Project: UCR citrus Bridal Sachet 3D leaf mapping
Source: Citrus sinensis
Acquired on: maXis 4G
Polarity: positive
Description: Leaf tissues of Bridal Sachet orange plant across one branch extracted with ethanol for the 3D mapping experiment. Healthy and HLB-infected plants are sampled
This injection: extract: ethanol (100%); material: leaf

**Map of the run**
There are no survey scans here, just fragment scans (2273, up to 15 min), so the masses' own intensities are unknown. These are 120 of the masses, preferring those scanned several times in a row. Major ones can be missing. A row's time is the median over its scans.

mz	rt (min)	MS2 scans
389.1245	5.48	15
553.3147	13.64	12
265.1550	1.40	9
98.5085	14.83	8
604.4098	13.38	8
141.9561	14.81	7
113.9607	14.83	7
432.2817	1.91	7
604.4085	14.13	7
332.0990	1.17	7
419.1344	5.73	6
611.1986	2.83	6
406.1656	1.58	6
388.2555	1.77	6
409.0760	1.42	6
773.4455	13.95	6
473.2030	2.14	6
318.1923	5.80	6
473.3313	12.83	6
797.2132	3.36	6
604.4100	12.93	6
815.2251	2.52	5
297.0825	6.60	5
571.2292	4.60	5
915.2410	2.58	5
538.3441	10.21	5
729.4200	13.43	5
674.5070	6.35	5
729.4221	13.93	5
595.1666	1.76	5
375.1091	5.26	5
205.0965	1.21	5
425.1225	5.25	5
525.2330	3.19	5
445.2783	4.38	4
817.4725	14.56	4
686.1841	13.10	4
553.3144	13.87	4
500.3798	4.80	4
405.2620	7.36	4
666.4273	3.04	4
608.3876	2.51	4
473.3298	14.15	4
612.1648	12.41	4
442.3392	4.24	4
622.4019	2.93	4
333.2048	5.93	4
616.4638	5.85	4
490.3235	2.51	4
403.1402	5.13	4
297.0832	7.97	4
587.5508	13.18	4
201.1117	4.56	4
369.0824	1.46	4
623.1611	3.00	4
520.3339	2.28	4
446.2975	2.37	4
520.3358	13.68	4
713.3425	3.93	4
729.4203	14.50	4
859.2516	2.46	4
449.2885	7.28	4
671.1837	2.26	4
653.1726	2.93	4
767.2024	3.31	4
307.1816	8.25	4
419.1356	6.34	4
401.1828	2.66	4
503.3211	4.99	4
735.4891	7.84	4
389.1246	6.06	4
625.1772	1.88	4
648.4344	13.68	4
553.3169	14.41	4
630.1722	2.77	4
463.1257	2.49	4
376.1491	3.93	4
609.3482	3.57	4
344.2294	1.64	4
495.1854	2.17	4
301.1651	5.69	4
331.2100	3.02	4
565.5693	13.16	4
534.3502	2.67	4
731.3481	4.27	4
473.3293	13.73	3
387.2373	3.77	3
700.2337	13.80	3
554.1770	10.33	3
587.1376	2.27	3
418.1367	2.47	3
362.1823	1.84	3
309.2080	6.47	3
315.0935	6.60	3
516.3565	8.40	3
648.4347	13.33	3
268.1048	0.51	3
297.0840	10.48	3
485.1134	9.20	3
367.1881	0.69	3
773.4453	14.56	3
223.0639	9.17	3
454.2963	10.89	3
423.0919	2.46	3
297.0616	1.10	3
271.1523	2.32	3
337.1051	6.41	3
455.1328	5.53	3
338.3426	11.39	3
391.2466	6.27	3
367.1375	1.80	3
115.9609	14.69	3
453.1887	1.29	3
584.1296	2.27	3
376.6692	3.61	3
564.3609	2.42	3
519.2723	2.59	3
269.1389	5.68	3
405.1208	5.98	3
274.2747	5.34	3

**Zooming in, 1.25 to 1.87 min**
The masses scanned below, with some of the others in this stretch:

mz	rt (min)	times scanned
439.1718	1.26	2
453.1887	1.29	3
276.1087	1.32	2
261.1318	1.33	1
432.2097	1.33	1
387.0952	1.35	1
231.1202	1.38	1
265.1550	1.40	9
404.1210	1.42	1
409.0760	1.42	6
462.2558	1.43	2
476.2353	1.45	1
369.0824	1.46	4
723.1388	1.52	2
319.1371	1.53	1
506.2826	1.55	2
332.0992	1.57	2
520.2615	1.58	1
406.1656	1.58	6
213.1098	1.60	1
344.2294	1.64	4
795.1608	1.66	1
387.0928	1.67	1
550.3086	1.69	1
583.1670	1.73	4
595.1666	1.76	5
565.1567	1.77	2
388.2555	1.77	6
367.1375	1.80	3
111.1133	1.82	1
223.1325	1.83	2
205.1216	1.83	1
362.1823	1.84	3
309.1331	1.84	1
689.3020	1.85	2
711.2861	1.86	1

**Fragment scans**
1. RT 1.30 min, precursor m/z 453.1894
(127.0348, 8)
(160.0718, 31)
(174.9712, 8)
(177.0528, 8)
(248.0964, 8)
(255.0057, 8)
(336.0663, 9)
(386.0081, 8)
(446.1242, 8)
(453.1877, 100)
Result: Ion C21H29N2O9+, likely [M+H]+ of C21H28N2O9; structure open. A better scan would help confirm this. (p = 0.86).
Structure candidates for C21H28N2O9 [M+H]+, most likely first:
  CN(C)CCc1c[nH]c2ccc(OC3OC(COC(=O)CC(=O)O)C(O)C(O)C3O)cc12 (in silico): 0.10
  CN(C)CCc1c[nH]c2cccc(OC3OC(COC(=O)CC(=O)O)C(O)C(O)C3O)c12 (in silico): 0.05
  not listed: 0.85

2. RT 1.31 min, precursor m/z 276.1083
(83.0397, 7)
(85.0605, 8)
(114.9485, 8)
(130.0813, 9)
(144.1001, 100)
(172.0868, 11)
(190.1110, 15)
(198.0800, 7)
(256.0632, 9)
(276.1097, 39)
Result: Tentative composition C11H18NO7+. A better scan would help confirm this. (p = 0.83)

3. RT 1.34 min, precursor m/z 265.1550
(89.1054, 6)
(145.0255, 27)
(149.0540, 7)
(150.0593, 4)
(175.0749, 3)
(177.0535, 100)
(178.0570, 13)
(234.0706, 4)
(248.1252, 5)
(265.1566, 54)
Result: Ranked ion formulas (unconfirmed): C14H21N2O3+, score 0.68. Top candidate: [M+H]+ of C14H20N2O3. Assuming C14H21N2O3+: assigned ions: 248.1252 C14H18NO3+, 177.0535 C10H9O3+. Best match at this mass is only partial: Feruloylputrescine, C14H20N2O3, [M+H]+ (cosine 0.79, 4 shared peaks).

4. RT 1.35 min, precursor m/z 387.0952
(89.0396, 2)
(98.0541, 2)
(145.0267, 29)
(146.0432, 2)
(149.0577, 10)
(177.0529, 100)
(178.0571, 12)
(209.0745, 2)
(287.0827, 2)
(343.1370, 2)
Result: Ion C16H19O11+, likely [M+H]+ of C16H18O11; structure open. A better scan would help confirm this. (p = 0.90).
Structure candidates for C16H18O11 [M+H]+, most likely first:
  O-Feruloylgalactaric acid, COc1cc(C=CC(=O)OC(C(=O)O)C(O)C(O)C(O)C(=O)O)ccc1O: 0.26
  not listed: 0.74

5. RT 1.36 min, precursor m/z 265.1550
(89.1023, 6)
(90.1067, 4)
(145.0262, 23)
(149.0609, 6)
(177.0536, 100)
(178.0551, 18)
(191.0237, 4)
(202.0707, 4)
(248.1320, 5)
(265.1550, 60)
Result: [M+H]+ of C14H20N2O3; a weak lead is Feruloylputrescine, COc1cc(C=CC(=O)NCCCCN)ccc1O or something close to it. A better scan would help confirm this. (p = 0.54).
Structure candidates for C14H20N2O3 [M+H]+, most likely first:
  Feruloylputrescine, COc1cc(C=CC(=O)NCCCCN)ccc1O: 0.34
  COc1ccc(C=CC(=O)NCCCCN)cc1O: 0.05
  not listed: 0.61

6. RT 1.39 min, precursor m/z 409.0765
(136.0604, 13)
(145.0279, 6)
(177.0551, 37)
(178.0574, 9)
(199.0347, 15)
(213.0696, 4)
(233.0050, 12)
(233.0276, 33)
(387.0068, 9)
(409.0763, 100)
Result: Elutes with scan 4, and together they fit one molecule, C16H18O11, as [M+H]+ there and [M+Na]+ here. [M+Na]+ of C16H18O11, probably O-Feruloylgalactaric acid, COc1cc(C=CC(=O)OC(C(=O)O)C(O)C(O)C(O)C(=O)O)ccc1O. A better scan would help confirm this. (p = 0.80).
Structure candidates for C16H18O11 [M+Na]+, most likely first:
  O-Feruloylgalactaric acid, COc1cc(C=CC(=O)OC(C(=O)O)C(O)C(O)C(O)C(=O)O)ccc1O: 0.80
  not listed: 0.20

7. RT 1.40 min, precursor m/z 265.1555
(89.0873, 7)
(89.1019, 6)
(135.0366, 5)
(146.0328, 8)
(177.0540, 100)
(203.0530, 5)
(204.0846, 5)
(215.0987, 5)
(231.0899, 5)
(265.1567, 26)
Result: [M+H]+ of C14H20N2O3; probably Feruloylputrescine, COc1cc(C=CC(=O)NCCCCN)ccc1O or a near isomer. (p = 0.72).
Structure candidates for C14H20N2O3 [M+H]+, most likely first:
  Feruloylputrescine, COc1cc(C=CC(=O)NCCCCN)ccc1O: 0.36
  COc1ccc(C=CC(=O)NCCCCN)cc1O: 0.08
  not listed: 0.56

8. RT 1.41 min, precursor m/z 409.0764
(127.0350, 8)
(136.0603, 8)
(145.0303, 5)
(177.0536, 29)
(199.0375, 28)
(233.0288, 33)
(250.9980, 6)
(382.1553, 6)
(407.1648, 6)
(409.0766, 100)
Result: Elutes with scan 4, and together they fit one molecule, C16H18O11, as [M+H]+ there and [M+Na]+ here. [M+Na]+ of C16H18O11, probably O-Feruloylgalactaric acid, COc1cc(C=CC(=O)OC(C(=O)O)C(O)C(O)C(O)C(=O)O)ccc1O. (p = 0.80). Likely class: Organooxygen compounds. A better scan would help confirm this.
Structure candidates for C16H18O11 [M+Na]+, most likely first:
  O-Feruloylgalactaric acid, COc1cc(C=CC(=O)OC(C(=O)O)C(O)C(O)C(O)C(=O)O)ccc1O: 0.80
  not listed: 0.20

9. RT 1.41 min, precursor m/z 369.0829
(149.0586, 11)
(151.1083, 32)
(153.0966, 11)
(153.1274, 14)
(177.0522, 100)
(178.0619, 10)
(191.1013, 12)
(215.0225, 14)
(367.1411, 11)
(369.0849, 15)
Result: Tentative composition C16H17O10+. A better scan would help confirm this. (p = 0.80)

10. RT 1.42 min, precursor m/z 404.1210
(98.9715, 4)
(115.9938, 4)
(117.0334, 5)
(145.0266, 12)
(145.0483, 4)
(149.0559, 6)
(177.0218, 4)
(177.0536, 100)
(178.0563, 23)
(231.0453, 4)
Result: Elutes with scan 6, and the two masses fit one molecule, C16H18O11, as [M+Na]+ there and [M+NH4]+ here. Peaks explained: 177.0536 C10H9O3+, 145.0483 C6H9O4+, 145.0266 C9H5O2+, 117.0334 C8H5O+. [M+NH4]+ of C16H18O11, probably O-Feruloylgalactaric acid, COc1cc(C=CC(=O)OC(C(=O)O)C(O)C(O)C(O)C(=O)O)ccc1O. (p = 0.77).
Structure candidates for C16H18O11 [M+NH4]+, most likely first:
  O-Feruloylgalactaric acid, COc1cc(C=CC(=O)OC(C(=O)O)C(O)C(O)C(O)C(=O)O)ccc1O: 0.77
  not listed: 0.23

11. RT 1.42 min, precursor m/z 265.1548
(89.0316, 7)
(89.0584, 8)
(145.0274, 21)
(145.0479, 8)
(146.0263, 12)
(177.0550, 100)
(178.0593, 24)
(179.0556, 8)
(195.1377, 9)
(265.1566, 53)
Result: Fragments with one fitting formula: 89.0584 C4H9O2+. Ranked ion formulas (unconfirmed): C14H21N2O3+, score 0.23. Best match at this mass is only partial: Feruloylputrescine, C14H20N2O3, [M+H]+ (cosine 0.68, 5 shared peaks).

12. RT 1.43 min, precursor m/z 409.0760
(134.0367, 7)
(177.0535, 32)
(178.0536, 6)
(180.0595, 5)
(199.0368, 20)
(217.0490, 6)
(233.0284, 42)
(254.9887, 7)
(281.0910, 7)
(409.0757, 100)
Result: Elutes with scan 4, and together they fit one molecule, C16H18O11, as [M+H]+ there and [M+Na]+ here. [M+Na]+ of C16H18O11, probably O-Feruloylgalactaric acid, COc1cc(C=CC(=O)OC(C(=O)O)C(O)C(O)C(O)C(=O)O)ccc1O. (p = 0.80). Likely class: Organooxygen compounds. A better scan would help confirm this.
Structure candidates for C16H18O11 [M+Na]+, most likely first:
  O-Feruloylgalactaric acid, COc1cc(C=CC(=O)OC(C(=O)O)C(O)C(O)C(O)C(=O)O)ccc1O: 0.80
  not listed: 0.20

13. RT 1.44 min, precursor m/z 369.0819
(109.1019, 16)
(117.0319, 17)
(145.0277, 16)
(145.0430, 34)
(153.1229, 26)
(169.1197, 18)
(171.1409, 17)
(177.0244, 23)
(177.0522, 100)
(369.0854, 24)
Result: Tentative composition C16H17O10+. A better scan would help confirm this. Much of the strong signal is not assigned to this ion.

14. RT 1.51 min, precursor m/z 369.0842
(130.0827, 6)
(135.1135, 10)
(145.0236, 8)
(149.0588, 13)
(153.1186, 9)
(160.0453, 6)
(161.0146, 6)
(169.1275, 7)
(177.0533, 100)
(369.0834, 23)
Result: Ion C16H17O10+, likely [M+H]+ of C16H16O10; structure open. A better scan would help confirm this. (p = 0.71)

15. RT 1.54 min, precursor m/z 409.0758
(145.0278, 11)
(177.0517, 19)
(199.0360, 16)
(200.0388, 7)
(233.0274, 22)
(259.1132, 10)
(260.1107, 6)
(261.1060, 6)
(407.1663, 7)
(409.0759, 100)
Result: Comes out with scan 4, and the two masses fit one molecule, C16H18O11, as [M+H]+ there and [M+Na]+ here. That would make the ion C16H18NaO11+.
Structure candidates for C16H18O11 [M+Na]+, most likely first:
  O-Feruloylgalactaric acid, COc1cc(C=CC(=O)OC(C(=O)O)C(O)C(O)C(O)C(=O)O)ccc1O: 0.14
  not listed: 0.86

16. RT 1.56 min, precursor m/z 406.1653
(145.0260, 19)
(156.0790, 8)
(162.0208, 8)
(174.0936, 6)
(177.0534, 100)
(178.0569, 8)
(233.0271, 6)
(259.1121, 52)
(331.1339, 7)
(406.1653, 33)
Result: The ion is C24H24NO5+. A better scan would help confirm this. (p = 0.91)

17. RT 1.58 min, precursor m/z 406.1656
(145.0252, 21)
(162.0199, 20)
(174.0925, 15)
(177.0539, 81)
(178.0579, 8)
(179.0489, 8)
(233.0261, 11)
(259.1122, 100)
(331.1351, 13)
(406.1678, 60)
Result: Neutral losses: C2H5NO2 to 331.1351. No formula scored well. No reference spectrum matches.

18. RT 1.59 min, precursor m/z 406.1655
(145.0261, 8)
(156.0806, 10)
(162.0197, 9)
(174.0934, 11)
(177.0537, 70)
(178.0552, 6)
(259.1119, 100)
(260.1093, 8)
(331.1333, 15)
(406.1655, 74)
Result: Neutral losses: C2H5NO2 to 331.1333. The ion is C24H24NO5+. A better scan would help confirm this. (p = 0.91)

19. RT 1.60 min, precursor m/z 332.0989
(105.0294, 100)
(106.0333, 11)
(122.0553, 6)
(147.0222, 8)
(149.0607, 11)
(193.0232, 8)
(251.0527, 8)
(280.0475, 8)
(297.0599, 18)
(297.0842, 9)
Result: Neutral losses: H2O + NH3 to 297.0599. The ion is C13H18NO9+. A better scan would help confirm this. Much of the strong signal is not assigned to this ion.

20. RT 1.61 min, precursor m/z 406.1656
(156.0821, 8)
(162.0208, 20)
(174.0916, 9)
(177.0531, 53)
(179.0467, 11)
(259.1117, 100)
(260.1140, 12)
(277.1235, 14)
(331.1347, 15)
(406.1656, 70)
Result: Neutral losses: C2H5NO2 to 331.1347, C5H7NO3 to 277.1235. Tentative composition C24H24NO5+. A better scan would help confirm this. (p = 0.82)

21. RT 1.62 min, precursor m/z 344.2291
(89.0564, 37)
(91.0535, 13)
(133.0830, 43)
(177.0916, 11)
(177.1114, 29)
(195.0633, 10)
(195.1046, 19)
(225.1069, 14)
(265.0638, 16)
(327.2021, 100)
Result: Neutral losses: NH3 to 327.2021. [M+NH4]+ of C14H30O8, probably heptaethylene glycol, OCCOCCOCCOCCOCCOCCOCCO. A better scan would help confirm this. (p = 0.89).
Structure candidates for C14H30O8 [M+NH4]+, most likely first:
  heptaethylene glycol, OCCOCCOCCOCCOCCOCCOCCO: 0.89
  not listed: 0.11

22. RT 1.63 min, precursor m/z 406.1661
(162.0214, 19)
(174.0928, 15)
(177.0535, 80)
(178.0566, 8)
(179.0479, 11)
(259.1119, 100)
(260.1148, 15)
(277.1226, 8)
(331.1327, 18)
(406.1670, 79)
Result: Neutral losses: C2H5NO2 to 331.1327. Tentative composition C24H24NO5+. A better scan would help confirm this. (p = 0.82)

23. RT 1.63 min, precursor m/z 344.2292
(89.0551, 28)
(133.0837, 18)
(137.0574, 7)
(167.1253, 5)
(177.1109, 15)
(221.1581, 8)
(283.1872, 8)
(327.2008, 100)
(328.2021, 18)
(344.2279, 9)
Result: Neutral losses: NH3 to 327.2008. [M+NH4]+ of C14H30O8, probably heptaethylene glycol, OCCOCCOCCOCCOCCOCCOCCO. (p = 0.89). Likely class: Organooxygen compounds. A better scan would help confirm this.
Structure candidates for C14H30O8 [M+NH4]+, most likely first:
  heptaethylene glycol, OCCOCCOCCOCCOCCOCCOCCO: 0.89
  not listed: 0.11

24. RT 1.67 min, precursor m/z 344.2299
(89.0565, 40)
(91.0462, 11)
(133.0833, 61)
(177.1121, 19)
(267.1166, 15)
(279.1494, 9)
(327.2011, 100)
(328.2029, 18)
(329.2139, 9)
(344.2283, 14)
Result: Neutral losses: NH3 to 327.2011. The ion is C14H34NO8+. A better scan would help confirm this. Much of the strong signal is not assigned to this ion.

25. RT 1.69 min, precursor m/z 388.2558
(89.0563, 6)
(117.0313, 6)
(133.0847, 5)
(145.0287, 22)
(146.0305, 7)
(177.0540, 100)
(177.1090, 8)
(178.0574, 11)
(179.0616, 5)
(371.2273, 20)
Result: Neutral losses: NH3 to 371.2273. Tentative composition C16H38NO9+. This spectrum alone may not be enough to confirm it. (p = 0.63).
Structure candidates for C16H34O9 [M+NH4]+, most likely first:
  Octaethylene glycol, OCCOCCOCCOCCOCCOCCOCCOCCO: 0.29
  not listed: 0.71

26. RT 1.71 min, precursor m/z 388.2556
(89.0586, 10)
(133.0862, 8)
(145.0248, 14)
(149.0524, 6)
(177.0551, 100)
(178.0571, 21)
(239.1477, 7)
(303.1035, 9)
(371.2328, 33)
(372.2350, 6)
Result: Tentative composition C16H38NO9+. This spectrum alone may not be enough to confirm it. (p = 0.60).
Structure candidates for C16H34O9 [M+NH4]+, most likely first:
  Octaethylene glycol, OCCOCCOCCOCCOCCOCCOCCOCCO: 0.29
  not listed: 0.71

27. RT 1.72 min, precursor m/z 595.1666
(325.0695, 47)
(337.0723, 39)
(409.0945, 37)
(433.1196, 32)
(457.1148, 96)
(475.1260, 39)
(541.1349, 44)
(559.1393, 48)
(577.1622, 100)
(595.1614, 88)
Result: Neutral losses: 3 H2O to 541.1349. Fragments: 559.1393 C27H27O13+, 325.0695 C18H13O6+. The ion is C27H31O15+. (p = 1.00)

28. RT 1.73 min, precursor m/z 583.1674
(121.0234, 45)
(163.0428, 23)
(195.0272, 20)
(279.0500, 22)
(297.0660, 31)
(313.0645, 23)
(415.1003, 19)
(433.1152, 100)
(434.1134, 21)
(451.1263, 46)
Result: Neutral losses: C5H8O4 to 451.1263. Tentative composition C26H31O15+. (p = 0.82)

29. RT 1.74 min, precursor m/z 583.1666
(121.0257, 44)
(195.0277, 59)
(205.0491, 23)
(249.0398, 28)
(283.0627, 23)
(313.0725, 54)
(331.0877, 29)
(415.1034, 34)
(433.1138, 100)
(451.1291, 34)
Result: Tentative composition C26H31O15+. (p = 0.80)

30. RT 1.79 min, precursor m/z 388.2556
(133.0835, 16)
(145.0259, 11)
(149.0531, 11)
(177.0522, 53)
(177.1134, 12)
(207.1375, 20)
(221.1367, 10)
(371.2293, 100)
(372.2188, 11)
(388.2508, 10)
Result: Neutral losses: NH3 to 371.2293. [M+NH4]+ of C16H34O9, probably Octaethylene glycol, OCCOCCOCCOCCOCCOCCOCCOCCO. (p = 0.85). Likely class: Organooxygen compounds. A better scan would help confirm this.
Structure candidates for C16H34O9 [M+NH4]+, most likely first:
  Octaethylene glycol, OCCOCCOCCOCCOCCOCCOCCOCCO: 0.85
  not listed: 0.15

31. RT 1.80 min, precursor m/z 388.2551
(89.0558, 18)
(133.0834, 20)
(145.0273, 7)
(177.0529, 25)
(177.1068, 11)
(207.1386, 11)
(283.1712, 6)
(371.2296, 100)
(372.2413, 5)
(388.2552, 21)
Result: Neutral losses: NH3 to 371.2296. [M+NH4]+ of C16H34O9, probably Octaethylene glycol, OCCOCCOCCOCCOCCOCCOCCOCCO. (p = 0.85). Likely class: Organooxygen compounds. A better scan would help confirm this.
Structure candidates for C16H34O9 [M+NH4]+, most likely first:
  Octaethylene glycol, OCCOCCOCCOCCOCCOCCOCCOCCO: 0.85
  not listed: 0.15

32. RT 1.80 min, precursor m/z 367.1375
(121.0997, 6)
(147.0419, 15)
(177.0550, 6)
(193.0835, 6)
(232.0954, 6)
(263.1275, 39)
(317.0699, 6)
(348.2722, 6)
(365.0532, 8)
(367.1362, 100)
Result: Tentative composition C16H24NaO8+. A better scan would help confirm this. (p = 0.72)

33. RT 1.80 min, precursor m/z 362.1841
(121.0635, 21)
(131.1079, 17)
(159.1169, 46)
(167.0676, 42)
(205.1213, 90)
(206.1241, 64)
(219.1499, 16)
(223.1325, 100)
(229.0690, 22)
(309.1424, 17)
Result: Ion C16H28NO8+, likely [M+NH4]+ of C16H24O8; structure open. A better scan would help confirm this. (p = 0.81)

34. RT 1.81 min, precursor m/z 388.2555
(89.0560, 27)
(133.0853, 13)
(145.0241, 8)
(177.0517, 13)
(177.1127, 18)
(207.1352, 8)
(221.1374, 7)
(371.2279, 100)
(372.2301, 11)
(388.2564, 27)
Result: Neutral losses: NH3 to 371.2279. [M+NH4]+ of C16H34O9, probably Octaethylene glycol, OCCOCCOCCOCCOCCOCCOCCOCCO. (p = 0.85). Likely class: Organooxygen compounds. A better scan would help confirm this.
Structure candidates for C16H34O9 [M+NH4]+, most likely first:
  Octaethylene glycol, OCCOCCOCCOCCOCCOCCOCCOCCO: 0.85
  not listed: 0.15

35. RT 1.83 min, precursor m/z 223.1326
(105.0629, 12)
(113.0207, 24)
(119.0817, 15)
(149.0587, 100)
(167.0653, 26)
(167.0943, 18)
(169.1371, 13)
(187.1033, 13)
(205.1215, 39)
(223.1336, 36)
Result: Neutral losses: H2O to 205.1215. Peaks explained: 205.1215 C13H17O2+, 149.0587 C9H9O2+. The ion is C13H19O3+.

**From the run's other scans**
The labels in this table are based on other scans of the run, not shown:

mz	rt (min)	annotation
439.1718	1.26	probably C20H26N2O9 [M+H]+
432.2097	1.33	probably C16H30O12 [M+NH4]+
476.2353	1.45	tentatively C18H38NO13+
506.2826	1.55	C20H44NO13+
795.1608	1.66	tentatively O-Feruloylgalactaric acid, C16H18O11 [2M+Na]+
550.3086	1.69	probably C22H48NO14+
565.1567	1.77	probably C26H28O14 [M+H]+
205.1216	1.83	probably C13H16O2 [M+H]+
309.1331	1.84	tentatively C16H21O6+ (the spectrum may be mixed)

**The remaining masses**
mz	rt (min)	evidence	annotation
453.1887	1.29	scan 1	probably C21H28N2O9 [M+H]+
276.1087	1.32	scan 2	tentatively C11H18NO7+
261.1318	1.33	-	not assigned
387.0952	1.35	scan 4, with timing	probably [M+H]+ of the molecule that gives 404.1210 (likely O-Feruloylgalactaric acid)
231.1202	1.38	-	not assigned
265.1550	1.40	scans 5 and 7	likely Feruloylputrescine or an isomer, C14H20N2O3 [M+H]+
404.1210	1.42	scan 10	likely O-Feruloylgalactaric acid, C16H18O11 [M+NH4]+
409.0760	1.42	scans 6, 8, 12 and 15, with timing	probably [M+Na]+ of the molecule that gives 404.1210 (likely O-Feruloylgalactaric acid)
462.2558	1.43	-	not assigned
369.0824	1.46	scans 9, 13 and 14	probably C16H16O10 [M+H]+
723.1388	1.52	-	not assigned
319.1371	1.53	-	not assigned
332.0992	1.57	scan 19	probably C13H18NO9+ (the spectrum may be mixed)
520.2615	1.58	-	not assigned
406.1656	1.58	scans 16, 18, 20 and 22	probably C24H24NO5+
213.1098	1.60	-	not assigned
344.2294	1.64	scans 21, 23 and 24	likely heptaethylene glycol, C14H30O8 [M+NH4]+, usually a lab contaminant
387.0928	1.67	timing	probably [M+H]+ of the molecule that gives 795.1608 (tentatively O-Feruloylgalactaric acid)
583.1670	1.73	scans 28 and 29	tentatively C26H31O15+
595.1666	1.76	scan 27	C27H31O15+
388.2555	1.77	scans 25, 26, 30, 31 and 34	likely Octaethylene glycol, C16H34O9 [M+NH4]+, usually a lab contaminant
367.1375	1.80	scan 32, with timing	probably [M+Na]+ of the molecule that gives 362.1823 (C16H24O8)
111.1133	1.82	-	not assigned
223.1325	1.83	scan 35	probably C13H19O3+
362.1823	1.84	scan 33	probably C16H24O8 [M+NH4]+
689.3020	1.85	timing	probably [2M+H]+ of the molecule that gives 362.1823 (C16H24O8)
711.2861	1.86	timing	probably [2M+Na]+ of the molecule that gives 362.1823 (C16H24O8)

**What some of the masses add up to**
- At 1.42 min, 3 masses probably come from one molecule, likely O-Feruloylgalactaric acid (C16H18O11): 404.1210 [M+NH4]+, 387.0952 [M+H]+ and 409.0760 [M+Na]+.
- At 1.66 min, 2 masses probably come from one molecule, tentatively O-Feruloylgalactaric acid (C16H18O11): 795.1608 [2M+Na]+ and 387.0928 [M+H]+.
- At 1.84 min, 4 masses probably come from one molecule, C16H24O8: 362.1823 [M+NH4]+, 367.1375 [M+Na]+, 689.3020 [2M+H]+ and 711.2861 [2M+Na]+.